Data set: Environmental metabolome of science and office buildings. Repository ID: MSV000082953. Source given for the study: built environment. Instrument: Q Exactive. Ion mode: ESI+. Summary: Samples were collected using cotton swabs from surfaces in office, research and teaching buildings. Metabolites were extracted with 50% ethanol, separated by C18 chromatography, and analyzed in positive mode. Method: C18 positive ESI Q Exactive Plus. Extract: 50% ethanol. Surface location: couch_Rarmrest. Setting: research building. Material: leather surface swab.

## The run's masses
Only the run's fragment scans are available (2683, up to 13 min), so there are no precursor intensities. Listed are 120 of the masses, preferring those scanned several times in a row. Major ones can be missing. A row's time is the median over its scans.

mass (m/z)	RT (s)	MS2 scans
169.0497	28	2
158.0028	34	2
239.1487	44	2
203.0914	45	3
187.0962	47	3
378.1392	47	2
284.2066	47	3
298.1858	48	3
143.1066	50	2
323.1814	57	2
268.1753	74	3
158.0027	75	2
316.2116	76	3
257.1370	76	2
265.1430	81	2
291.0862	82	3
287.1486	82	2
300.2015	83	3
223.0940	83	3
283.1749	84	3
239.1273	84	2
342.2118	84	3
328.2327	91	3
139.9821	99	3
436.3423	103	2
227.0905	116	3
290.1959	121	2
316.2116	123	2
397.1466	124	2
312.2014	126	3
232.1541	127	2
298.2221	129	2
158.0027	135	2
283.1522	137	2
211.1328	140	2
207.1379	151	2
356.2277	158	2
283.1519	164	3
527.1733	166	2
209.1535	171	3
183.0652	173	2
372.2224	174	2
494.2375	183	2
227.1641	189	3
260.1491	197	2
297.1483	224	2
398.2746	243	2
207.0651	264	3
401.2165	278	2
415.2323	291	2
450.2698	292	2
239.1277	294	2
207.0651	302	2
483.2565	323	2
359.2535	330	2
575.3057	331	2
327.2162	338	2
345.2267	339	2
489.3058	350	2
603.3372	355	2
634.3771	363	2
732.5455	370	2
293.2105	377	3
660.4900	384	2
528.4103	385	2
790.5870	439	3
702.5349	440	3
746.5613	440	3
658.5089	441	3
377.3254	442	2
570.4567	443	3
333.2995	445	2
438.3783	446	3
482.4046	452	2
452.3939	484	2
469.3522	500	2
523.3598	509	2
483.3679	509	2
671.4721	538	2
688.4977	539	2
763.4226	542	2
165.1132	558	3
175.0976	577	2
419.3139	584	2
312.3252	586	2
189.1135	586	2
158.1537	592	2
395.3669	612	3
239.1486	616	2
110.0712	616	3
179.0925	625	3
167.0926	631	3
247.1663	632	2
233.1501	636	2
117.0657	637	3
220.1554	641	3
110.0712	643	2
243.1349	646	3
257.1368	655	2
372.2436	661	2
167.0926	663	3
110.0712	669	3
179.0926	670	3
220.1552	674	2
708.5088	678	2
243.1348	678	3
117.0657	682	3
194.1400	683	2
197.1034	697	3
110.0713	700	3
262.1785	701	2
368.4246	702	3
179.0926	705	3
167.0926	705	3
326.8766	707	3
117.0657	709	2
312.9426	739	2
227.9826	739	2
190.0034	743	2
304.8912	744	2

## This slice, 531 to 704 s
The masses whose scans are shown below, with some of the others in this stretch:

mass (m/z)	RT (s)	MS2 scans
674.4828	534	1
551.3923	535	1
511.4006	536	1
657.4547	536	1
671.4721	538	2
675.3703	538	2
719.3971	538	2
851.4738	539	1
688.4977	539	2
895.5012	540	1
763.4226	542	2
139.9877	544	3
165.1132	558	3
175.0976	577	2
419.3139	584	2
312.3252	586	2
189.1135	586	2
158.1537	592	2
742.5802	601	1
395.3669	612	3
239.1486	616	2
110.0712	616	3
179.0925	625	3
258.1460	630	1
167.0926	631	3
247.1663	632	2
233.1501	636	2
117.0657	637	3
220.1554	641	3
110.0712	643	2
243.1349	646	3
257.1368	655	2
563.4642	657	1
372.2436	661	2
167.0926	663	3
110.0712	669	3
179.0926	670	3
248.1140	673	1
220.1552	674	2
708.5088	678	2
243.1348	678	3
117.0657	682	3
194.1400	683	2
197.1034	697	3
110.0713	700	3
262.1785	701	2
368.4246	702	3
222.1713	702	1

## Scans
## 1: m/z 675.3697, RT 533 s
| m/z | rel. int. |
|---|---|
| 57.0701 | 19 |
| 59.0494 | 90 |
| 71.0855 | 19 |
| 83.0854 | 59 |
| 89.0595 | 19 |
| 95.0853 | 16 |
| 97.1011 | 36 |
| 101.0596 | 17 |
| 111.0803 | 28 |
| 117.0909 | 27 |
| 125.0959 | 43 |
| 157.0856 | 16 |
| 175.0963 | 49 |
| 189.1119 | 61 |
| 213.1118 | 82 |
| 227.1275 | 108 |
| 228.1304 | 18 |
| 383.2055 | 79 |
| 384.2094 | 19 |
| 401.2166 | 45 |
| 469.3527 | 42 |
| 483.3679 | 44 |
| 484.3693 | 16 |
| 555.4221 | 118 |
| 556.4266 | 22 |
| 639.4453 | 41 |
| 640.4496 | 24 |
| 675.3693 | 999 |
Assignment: Tentative composition C33H51N6O9+. The call may need more than this one scan. Confidence 0.68.
Peak formulas, by exact mass:
m/z 57.0701 C4H9+
m/z 59.0494 C3H7O+
m/z 71.0855 C5H11+
m/z 83.0854 C6H11+
m/z 95.0853 C7H11+
m/z 97.1011 C7H13+
m/z 101.0596 C5H9O2+
m/z 111.0803 C7H11O+
m/z 117.0909 C6H13O2+
m/z 125.0959 C8H13O+
m/z 157.0856 C8H13O3+
m/z 175.0963 C8H15O4+
m/z 189.1119 C9H17O4+
m/z 213.1118 C11H17O4+
m/z 227.1275 C12H19O4+
m/z 383.2055 C20H31O7+
m/z 675.3693 C33H51N6O9+ precursor

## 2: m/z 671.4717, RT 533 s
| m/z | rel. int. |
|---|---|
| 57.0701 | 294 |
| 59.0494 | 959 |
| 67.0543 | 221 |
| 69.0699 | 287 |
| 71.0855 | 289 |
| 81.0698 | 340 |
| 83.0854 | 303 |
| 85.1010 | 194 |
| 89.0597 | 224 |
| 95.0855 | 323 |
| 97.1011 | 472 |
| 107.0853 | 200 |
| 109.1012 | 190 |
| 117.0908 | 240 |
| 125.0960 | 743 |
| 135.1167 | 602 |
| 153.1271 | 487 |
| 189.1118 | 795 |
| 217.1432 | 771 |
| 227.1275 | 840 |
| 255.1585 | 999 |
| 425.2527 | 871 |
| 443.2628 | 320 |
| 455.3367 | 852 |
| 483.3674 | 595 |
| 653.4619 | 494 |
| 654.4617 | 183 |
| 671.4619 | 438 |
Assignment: Tentative composition C37H67O10+.
Peak formulas, by exact mass:
m/z 57.0701 C4H9+
m/z 59.0494 C3H7O+
m/z 67.0543 C5H7+
m/z 69.0699 C5H9+
m/z 71.0855 C5H11+
m/z 81.0698 C6H9+
m/z 83.0854 C6H11+
m/z 85.1010 C6H13+
m/z 95.0855 C7H11+
m/z 97.1011 C7H13+
m/z 107.0853 C8H11+
m/z 109.1012 C8H13+
m/z 117.0908 C6H13O2+
m/z 125.0960 C8H13O+
m/z 135.1167 C10H15+
m/z 153.1271 C10H17O+
m/z 189.1118 C9H17O4+
m/z 217.1432 C11H21O4+
m/z 227.1275 C12H19O4+
m/z 255.1585 C14H23O4+
m/z 425.2527 C23H37O7+
m/z 443.2628 C23H39O8+
m/z 455.3367 C26H47O6+
m/z 483.3674 C28H51O6+
m/z 653.4619 C37H65O9+

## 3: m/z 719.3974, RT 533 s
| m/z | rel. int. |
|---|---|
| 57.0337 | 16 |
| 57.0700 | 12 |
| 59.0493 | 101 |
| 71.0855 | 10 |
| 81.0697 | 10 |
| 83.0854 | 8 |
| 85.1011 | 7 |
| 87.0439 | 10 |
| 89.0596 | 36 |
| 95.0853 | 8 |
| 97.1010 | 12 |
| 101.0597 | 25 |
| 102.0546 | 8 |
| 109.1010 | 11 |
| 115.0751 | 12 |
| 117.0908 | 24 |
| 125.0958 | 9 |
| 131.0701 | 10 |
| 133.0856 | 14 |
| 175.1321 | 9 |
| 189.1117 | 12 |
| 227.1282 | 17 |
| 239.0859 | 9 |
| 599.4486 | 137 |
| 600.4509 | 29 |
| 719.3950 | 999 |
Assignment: Low-mass fragments fit 133.0856 C6H13O3+, 131.0701 C6H11O3+, 125.0958 C8H13O+, 117.0908 C6H13O2+, 115.0751 C6H11O2+, 109.1010 C8H13+, 102.0546 C4H8NO2+, 101.0597 C5H9O2+, 97.1010 C7H13+, 95.0853 C7H11+, 89.0596 C4H9O2+, 87.0439 C4H7O2+, 85.1011 C6H13+, 83.0854 C6H11+, 81.0697 C6H9+, 71.0855 C5H11+, 59.0493 C3H7O+, 57.0700 C4H9+, 57.0337 C3H5O+. Commonly read as 89.0596 (polyethylene glycol unit), though other structures fit.

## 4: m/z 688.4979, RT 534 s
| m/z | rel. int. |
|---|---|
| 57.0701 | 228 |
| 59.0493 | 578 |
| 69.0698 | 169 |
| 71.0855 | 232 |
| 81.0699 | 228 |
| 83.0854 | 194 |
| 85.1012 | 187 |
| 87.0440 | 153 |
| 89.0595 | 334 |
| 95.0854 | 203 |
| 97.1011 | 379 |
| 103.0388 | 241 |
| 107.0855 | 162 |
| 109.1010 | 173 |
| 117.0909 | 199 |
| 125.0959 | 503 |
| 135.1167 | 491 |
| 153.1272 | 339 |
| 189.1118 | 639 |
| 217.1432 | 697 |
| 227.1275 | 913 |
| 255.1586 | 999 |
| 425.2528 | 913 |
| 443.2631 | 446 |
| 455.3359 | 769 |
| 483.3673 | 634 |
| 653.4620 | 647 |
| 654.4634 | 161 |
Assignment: Tentative composition C37H70NO10+. Confidence 0.51.
Peak formulas, by exact mass:
m/z 57.0701 C4H9+
m/z 59.0493 C3H7O+
m/z 69.0698 C5H9+
m/z 71.0855 C5H11+
m/z 81.0699 C6H9+
m/z 83.0854 C6H11+
m/z 85.1012 C6H13+
m/z 87.0440 C4H7O2+
m/z 95.0854 C7H11+
m/z 97.1011 C7H13+
m/z 103.0388 C4H7O3+
m/z 107.0855 C8H11+
m/z 109.1010 C8H13+
m/z 117.0909 C6H13O2+
m/z 125.0959 C8H13O+
m/z 135.1167 C10H15+
m/z 153.1272 C10H17O+
m/z 189.1118 C9H17O4+
m/z 217.1432 C11H21O4+
m/z 227.1275 C12H19O4+
m/z 255.1586 C14H23O4+
m/z 443.2631 C23H39O8+
m/z 455.3359 C26H47O6+
m/z 483.3673 C28H51O6+
m/z 653.4620 C37H65O9+

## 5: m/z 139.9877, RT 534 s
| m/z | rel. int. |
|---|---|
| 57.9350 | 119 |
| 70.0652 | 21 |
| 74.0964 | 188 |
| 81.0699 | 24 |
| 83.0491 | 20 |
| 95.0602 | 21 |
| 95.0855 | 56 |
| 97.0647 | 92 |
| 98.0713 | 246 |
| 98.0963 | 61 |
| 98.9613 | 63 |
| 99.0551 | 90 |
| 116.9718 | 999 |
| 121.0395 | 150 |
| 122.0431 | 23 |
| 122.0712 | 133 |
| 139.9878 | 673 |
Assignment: Reads as inorganic or metal-containing ion. A better scan would help confirm this. Confidence 0.78.

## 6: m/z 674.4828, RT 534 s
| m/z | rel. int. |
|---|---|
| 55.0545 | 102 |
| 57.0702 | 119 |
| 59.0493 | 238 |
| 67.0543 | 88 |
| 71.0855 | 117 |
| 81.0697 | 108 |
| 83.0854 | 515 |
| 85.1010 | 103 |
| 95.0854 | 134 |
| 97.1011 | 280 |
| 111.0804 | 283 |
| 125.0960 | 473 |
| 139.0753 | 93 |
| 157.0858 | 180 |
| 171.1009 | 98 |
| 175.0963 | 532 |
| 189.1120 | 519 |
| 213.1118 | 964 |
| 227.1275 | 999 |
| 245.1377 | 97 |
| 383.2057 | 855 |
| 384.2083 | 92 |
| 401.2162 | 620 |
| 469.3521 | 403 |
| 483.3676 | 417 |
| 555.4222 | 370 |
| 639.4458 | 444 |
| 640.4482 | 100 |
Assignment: Tentative composition C36H68NO10+.
Peak formulas, by exact mass:
m/z 55.0545 C4H7+
m/z 57.0702 C4H9+
m/z 59.0493 C3H7O+
m/z 67.0543 C5H7+
m/z 71.0855 C5H11+
m/z 81.0697 C6H9+
m/z 83.0854 C6H11+
m/z 85.1010 C6H13+
m/z 95.0854 C7H11+
m/z 97.1011 C7H13+
m/z 111.0804 C7H11O+
m/z 125.0960 C8H13O+
m/z 139.0753 C8H11O2+
m/z 157.0858 C8H13O3+
m/z 171.1009 C9H15O3+
m/z 175.0963 C8H15O4+
m/z 189.1120 C9H17O4+
m/z 213.1118 C11H17O4+
m/z 227.1275 C12H19O4+
m/z 245.1377 C12H21O5+
m/z 401.2162 C20H33O8+
m/z 469.3521 C27H49O6+
m/z 483.3676 C28H51O6+
m/z 639.4458 C36H63O9+

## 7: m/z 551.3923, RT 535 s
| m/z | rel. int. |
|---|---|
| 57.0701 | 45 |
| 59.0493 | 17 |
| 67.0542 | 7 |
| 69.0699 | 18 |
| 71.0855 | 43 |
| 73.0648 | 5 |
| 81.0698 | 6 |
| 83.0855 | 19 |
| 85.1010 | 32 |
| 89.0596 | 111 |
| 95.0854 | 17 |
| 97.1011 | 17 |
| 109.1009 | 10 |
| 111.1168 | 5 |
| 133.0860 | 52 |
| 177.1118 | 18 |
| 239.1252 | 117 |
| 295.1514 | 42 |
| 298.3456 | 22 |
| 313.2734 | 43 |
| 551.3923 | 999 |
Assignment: Tentative composition C30H56NaO7+.
Peak formulas, by exact mass:
m/z 57.0701 C4H9+
m/z 59.0493 C3H7O+
m/z 67.0542 C5H7+
m/z 69.0699 C5H9+
m/z 71.0855 C5H11+
m/z 73.0648 C4H9O+
m/z 81.0698 C6H9+
m/z 83.0855 C6H11+
m/z 85.1010 C6H13+
m/z 95.0854 C7H11+
m/z 97.1011 C7H13+
m/z 109.1009 C8H13+
m/z 111.1168 C8H15+
m/z 239.1252 C11H20NaO4+
m/z 295.1514 C14H24NaO5+
m/z 313.2734 C19H37O3+
m/z 551.3923 C30H56NaO7+ precursor

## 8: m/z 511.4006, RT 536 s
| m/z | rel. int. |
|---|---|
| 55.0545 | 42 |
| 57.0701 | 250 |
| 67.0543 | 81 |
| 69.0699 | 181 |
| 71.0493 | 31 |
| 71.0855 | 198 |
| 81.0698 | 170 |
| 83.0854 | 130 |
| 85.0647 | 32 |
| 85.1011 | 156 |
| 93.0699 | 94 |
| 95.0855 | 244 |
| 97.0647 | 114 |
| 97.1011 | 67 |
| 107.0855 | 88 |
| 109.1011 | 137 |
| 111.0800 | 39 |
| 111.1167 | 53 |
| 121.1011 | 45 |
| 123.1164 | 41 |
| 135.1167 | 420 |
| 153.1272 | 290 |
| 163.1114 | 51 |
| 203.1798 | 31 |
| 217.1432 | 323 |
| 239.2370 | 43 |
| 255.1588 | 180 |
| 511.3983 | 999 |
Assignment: Tentative composition C30H55O6+. Confidence 0.69.
Peak formulas, by exact mass:
m/z 55.0545 C4H7+
m/z 57.0701 C4H9+
m/z 67.0543 C5H7+
m/z 69.0699 C5H9+
m/z 71.0493 C4H7O+
m/z 71.0855 C5H11+
m/z 81.0698 C6H9+
m/z 83.0854 C6H11+
m/z 85.0647 C5H9O+
m/z 85.1011 C6H13+
m/z 93.0699 C7H9+
m/z 95.0855 C7H11+
m/z 97.0647 C6H9O+
m/z 97.1011 C7H13+
m/z 107.0855 C8H11+
m/z 109.1011 C8H13+
m/z 111.0800 C7H11O+
m/z 111.1167 C8H15+
m/z 121.1011 C9H13+
m/z 123.1164 C9H15+
m/z 135.1167 C10H15+
m/z 153.1272 C10H17O+
m/z 163.1114 C11H15O+
m/z 203.1798 C15H23+
m/z 217.1432 C11H21O4+
m/z 239.2370 C16H31O+
m/z 255.1588 C14H23O4+
m/z 511.3983 C30H55O6+ precursor

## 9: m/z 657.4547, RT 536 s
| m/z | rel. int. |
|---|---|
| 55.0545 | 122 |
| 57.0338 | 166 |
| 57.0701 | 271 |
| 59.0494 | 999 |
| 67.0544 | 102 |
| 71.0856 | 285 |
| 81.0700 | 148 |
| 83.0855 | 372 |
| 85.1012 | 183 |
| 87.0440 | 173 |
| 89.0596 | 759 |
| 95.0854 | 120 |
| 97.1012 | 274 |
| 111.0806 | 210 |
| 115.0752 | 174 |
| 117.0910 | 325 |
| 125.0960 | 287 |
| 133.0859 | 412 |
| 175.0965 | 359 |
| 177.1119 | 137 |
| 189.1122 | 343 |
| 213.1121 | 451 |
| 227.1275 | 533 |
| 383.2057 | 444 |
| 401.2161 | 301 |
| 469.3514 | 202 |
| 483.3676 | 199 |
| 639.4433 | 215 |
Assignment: Tentative composition C36H65O10+.
Peak formulas, by exact mass:
m/z 55.0545 C4H7+
m/z 57.0338 C3H5O+
m/z 57.0701 C4H9+
m/z 59.0494 C3H7O+
m/z 67.0544 C5H7+
m/z 71.0856 C5H11+
m/z 81.0700 C6H9+
m/z 83.0855 C6H11+
m/z 85.1012 C6H13+
m/z 87.0440 C4H7O2+
m/z 95.0854 C7H11+
m/z 97.1012 C7H13+
m/z 111.0806 C7H11O+
m/z 115.0752 C6H11O2+
m/z 117.0910 C6H13O2+
m/z 125.0960 C8H13O+
m/z 175.0965 C8H15O4+
m/z 189.1122 C9H17O4+
m/z 213.1121 C11H17O4+
m/z 227.1275 C12H19O4+
m/z 383.2057 C20H31O7+
m/z 401.2161 C20H33O8+
m/z 469.3514 C27H49O6+
m/z 483.3676 C28H51O6+

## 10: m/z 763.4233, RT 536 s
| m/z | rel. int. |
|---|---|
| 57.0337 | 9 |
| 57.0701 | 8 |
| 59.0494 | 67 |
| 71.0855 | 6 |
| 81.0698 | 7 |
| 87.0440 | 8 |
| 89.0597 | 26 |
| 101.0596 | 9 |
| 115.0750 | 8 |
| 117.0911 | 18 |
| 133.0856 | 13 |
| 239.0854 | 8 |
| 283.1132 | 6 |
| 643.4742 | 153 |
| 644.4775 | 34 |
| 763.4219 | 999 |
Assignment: Low-mass fragments fit 133.0856 C6H13O3+, 117.0911 C6H13O2+, 115.0750 C6H11O2+, 101.0596 C5H9O2+, 89.0597 C4H9O2+, 87.0440 C4H7O2+, 59.0494 C3H7O+, 57.0701 C4H9+, 57.0337 C3H5O+. Commonly read as 89.0597 (polyethylene glycol unit), though other structures fit.

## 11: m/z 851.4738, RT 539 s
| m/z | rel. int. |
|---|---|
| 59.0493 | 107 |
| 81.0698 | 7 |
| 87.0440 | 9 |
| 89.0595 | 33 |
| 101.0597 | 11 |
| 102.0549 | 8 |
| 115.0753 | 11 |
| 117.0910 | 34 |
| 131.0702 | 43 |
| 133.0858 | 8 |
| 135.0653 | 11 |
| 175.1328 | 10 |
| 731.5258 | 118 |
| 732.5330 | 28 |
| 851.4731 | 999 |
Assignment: Low-mass fragments fit 135.0653 C5H11O4+, 133.0858 C6H13O3+, 131.0702 C6H11O3+, 117.0910 C6H13O2+, 115.0753 C6H11O2+, 102.0549 C4H8NO2+, 101.0597 C5H9O2+, 89.0595 C4H9O2+, 87.0440 C4H7O2+, 81.0698 C6H9+, 59.0493 C3H7O+. Commonly read as 89.0595 (polyethylene glycol unit), though other structures fit.

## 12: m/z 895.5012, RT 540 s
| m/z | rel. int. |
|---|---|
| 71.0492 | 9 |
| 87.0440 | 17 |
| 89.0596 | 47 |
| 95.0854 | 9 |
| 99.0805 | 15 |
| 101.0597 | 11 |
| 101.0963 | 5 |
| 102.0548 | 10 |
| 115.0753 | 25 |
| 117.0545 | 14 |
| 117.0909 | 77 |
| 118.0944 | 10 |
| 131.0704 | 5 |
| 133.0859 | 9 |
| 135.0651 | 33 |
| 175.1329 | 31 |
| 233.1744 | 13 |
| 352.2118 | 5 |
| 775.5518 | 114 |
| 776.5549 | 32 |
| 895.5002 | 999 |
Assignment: Low-mass fragments fit 135.0651 C5H11O4+, 133.0859 C6H13O3+, 117.0909 C6H13O2+, 117.0545 C5H9O3+, 115.0753 C6H11O2+, 102.0548 C4H8NO2+, 101.0597 C5H9O2+, 99.0805 C6H11O+, 95.0854 C7H11+, 89.0596 C4H9O2+, 87.0440 C4H7O2+, 71.0492 C4H7O+. Commonly read as 89.0596 (polyethylene glycol unit), though other structures fit.

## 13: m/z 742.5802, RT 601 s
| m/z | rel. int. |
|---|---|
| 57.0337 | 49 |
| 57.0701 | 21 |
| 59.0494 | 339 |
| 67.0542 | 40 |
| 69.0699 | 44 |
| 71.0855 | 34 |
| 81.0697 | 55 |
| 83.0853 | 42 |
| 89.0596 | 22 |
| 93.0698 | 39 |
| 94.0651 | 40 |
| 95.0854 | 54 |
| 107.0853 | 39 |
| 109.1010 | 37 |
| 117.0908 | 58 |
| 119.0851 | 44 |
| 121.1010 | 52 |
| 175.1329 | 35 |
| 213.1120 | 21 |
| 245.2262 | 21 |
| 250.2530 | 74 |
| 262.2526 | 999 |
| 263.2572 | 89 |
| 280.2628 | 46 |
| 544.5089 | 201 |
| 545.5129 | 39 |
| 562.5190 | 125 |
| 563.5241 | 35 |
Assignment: Lipid HexCer 36:2;O3 (C42H79NO9, [M+H]+); chains and positions are not fixed. Confidence 0.93.
Peak formulas, by exact mass:
m/z 57.0337 C3H5O+
m/z 59.0494 C3H7O+
m/z 67.0542 C5H7+
m/z 69.0699 C5H9+
m/z 81.0697 C6H9+
m/z 83.0853 C6H11+
m/z 94.0651 C6H8N+
m/z 95.0854 C7H11+
m/z 117.0908 C6H13O2+
m/z 119.0851 C9H11+
m/z 121.1010 C9H13+
m/z 250.2530 C17H32N+
m/z 262.2526 C18H32N+
m/z 280.2628 C18H34NO+
m/z 544.5089 C36H66NO2+
m/z 562.5190 C36H68NO3+

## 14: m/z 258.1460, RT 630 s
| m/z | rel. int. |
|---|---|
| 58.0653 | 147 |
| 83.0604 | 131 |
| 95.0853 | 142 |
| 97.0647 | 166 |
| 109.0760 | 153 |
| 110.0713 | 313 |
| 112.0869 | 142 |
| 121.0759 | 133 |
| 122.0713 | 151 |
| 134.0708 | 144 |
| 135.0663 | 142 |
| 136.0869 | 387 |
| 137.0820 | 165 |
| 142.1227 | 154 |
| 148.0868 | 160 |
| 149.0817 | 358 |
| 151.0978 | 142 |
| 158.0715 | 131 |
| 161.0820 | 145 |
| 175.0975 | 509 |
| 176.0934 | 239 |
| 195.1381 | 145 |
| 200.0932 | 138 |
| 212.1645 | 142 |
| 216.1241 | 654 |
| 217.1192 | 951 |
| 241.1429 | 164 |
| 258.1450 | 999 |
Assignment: Composition C12H16N7+; not identified further. Another ion of the same compound would help confirm this. Confidence 0.92.
Peak formulas, by exact mass:
m/z 58.0653 C3H8N+
m/z 83.0604 C4H7N2+
m/z 95.0853 C7H11+
m/z 109.0760 C6H9N2+
m/z 110.0713 C5H8N3+
m/z 112.0869 C5H10N3+
m/z 121.0759 C7H9N2+
m/z 122.0713 C6H8N3+
m/z 134.0708 C7H8N3+
m/z 135.0663 C6H7N4+
m/z 136.0869 C7H10N3+
m/z 137.0820 C6H9N4+
m/z 148.0868 C8H10N3+
m/z 149.0817 C7H9N4+
m/z 151.0978 C7H11N4+
m/z 158.0715 C9H8N3+
m/z 161.0820 C8H9N4+
m/z 175.0975 C9H11N4+
m/z 176.0934 C8H10N5+
m/z 200.0932 C10H10N5+
m/z 216.1241 C11H14N5+
m/z 217.1192 C10H13N6+
m/z 258.1450 C12H16N7+ precursor

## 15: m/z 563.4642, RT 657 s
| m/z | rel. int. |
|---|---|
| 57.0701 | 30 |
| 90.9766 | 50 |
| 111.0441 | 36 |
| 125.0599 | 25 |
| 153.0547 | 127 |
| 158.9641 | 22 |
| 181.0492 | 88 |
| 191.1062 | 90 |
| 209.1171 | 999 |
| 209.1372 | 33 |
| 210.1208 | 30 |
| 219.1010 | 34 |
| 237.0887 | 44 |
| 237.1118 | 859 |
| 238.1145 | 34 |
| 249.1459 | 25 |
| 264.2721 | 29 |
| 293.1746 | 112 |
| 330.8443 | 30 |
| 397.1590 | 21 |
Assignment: Composition C35H63O5+; not identified further. Confidence 0.98.
Peak formulas, by exact mass:
m/z 153.0547 C8H9O3+
m/z 181.0492 C9H9O4+
m/z 191.1062 C12H15O2+
m/z 209.1171 C12H17O3+
m/z 237.1118 C13H17O4+
m/z 293.1746 C17H25O4+

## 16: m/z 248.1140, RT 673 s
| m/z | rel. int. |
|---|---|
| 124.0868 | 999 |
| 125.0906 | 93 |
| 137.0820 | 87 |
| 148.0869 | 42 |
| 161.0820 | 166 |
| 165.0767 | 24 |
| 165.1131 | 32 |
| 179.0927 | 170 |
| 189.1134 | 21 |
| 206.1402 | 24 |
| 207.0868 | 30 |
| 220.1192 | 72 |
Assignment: Tentative composition C11H14N5O2+. Confidence 0.61.
Peak formulas, by exact mass:
m/z 124.0868 C6H10N3+
m/z 137.0820 C6H9N4+
m/z 148.0869 C8H10N3+
m/z 161.0820 C8H9N4+
m/z 179.0927 C8H11N4O+
m/z 220.1192 C10H14N5O+

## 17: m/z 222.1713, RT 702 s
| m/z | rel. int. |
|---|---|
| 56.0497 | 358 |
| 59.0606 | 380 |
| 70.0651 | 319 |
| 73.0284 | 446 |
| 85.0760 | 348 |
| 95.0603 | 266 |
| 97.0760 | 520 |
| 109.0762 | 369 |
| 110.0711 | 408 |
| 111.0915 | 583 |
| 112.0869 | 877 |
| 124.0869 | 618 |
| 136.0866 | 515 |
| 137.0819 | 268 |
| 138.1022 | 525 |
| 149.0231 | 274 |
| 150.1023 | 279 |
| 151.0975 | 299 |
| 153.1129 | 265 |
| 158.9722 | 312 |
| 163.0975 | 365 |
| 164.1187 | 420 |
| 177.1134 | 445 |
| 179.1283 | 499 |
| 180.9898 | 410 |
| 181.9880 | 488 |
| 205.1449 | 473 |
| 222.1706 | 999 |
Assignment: Likely formula C11H19N5 ([M+H]+, ion C11H20N5+). Confidence 0.74.
Peak formulas, by exact mass:
m/z 56.0497 C3H6N+
m/z 59.0606 C2H7N2+
m/z 70.0651 C4H8N+
m/z 85.0760 C4H9N2+
m/z 95.0603 C5H7N2+
m/z 97.0760 C5H9N2+
m/z 109.0762 C6H9N2+
m/z 110.0711 C5H8N3+
m/z 111.0915 C6H11N2+
m/z 112.0869 C5H10N3+
m/z 124.0869 C6H10N3+
m/z 136.0866 C7H10N3+
m/z 137.0819 C6H9N4+
m/z 138.1022 C7H12N3+
m/z 150.1023 C8H12N3+
m/z 151.0975 C7H11N4+
m/z 153.1129 C7H13N4+
m/z 163.0975 C8H11N4+
m/z 164.1187 C9H14N3+
m/z 179.1283 C9H15N4+
m/z 205.1449 C11H17N4+
m/z 222.1706 C11H20N5+ precursor

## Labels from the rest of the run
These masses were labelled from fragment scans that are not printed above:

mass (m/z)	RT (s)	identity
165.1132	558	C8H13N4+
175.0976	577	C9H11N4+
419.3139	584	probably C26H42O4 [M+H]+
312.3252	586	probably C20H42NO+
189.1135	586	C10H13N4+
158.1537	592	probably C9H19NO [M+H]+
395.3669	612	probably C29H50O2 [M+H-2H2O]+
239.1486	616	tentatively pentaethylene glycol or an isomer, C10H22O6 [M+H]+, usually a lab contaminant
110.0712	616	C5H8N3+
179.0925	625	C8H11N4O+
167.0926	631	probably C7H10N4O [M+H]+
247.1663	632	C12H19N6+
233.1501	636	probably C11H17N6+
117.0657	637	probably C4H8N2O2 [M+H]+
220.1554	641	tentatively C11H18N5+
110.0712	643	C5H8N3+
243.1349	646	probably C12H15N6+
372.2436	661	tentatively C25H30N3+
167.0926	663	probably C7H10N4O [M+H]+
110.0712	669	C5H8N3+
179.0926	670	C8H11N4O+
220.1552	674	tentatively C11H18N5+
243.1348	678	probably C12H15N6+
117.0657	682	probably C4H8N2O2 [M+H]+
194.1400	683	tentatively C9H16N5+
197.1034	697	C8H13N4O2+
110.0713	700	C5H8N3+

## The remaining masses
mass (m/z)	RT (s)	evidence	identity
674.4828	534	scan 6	tentatively C36H68NO10+
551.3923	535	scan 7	tentatively C30H56NaO7+
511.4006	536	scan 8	tentatively C30H55O6+
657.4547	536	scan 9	tentatively C36H65O10+
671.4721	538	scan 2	tentatively C37H67O10+
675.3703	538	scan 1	tentatively C33H51N6O9+
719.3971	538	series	likely a PEG-type polymer or detergent, in a series with steps of C2H4O
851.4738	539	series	likely a PEG-type polymer or detergent, in a series with steps of C2H4O
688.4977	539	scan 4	tentatively C37H70NO10+
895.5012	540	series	likely a PEG-type polymer or detergent, in a series with steps of C2H4O
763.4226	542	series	likely a PEG-type polymer or detergent, in a series with steps of C2H4O
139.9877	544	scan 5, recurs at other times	probably an inorganic or metal-containing ion (perhaps background, or a peak's tail)
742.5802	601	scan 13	HexCer 36:2;O3, C42H79NO9 [M+H]+
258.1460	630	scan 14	probably C12H16N7+
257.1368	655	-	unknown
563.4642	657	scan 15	C35H63O5+
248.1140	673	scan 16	tentatively C11H14N5O2+
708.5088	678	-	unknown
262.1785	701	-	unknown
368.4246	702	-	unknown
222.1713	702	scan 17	probably C11H19N5 [M+H]+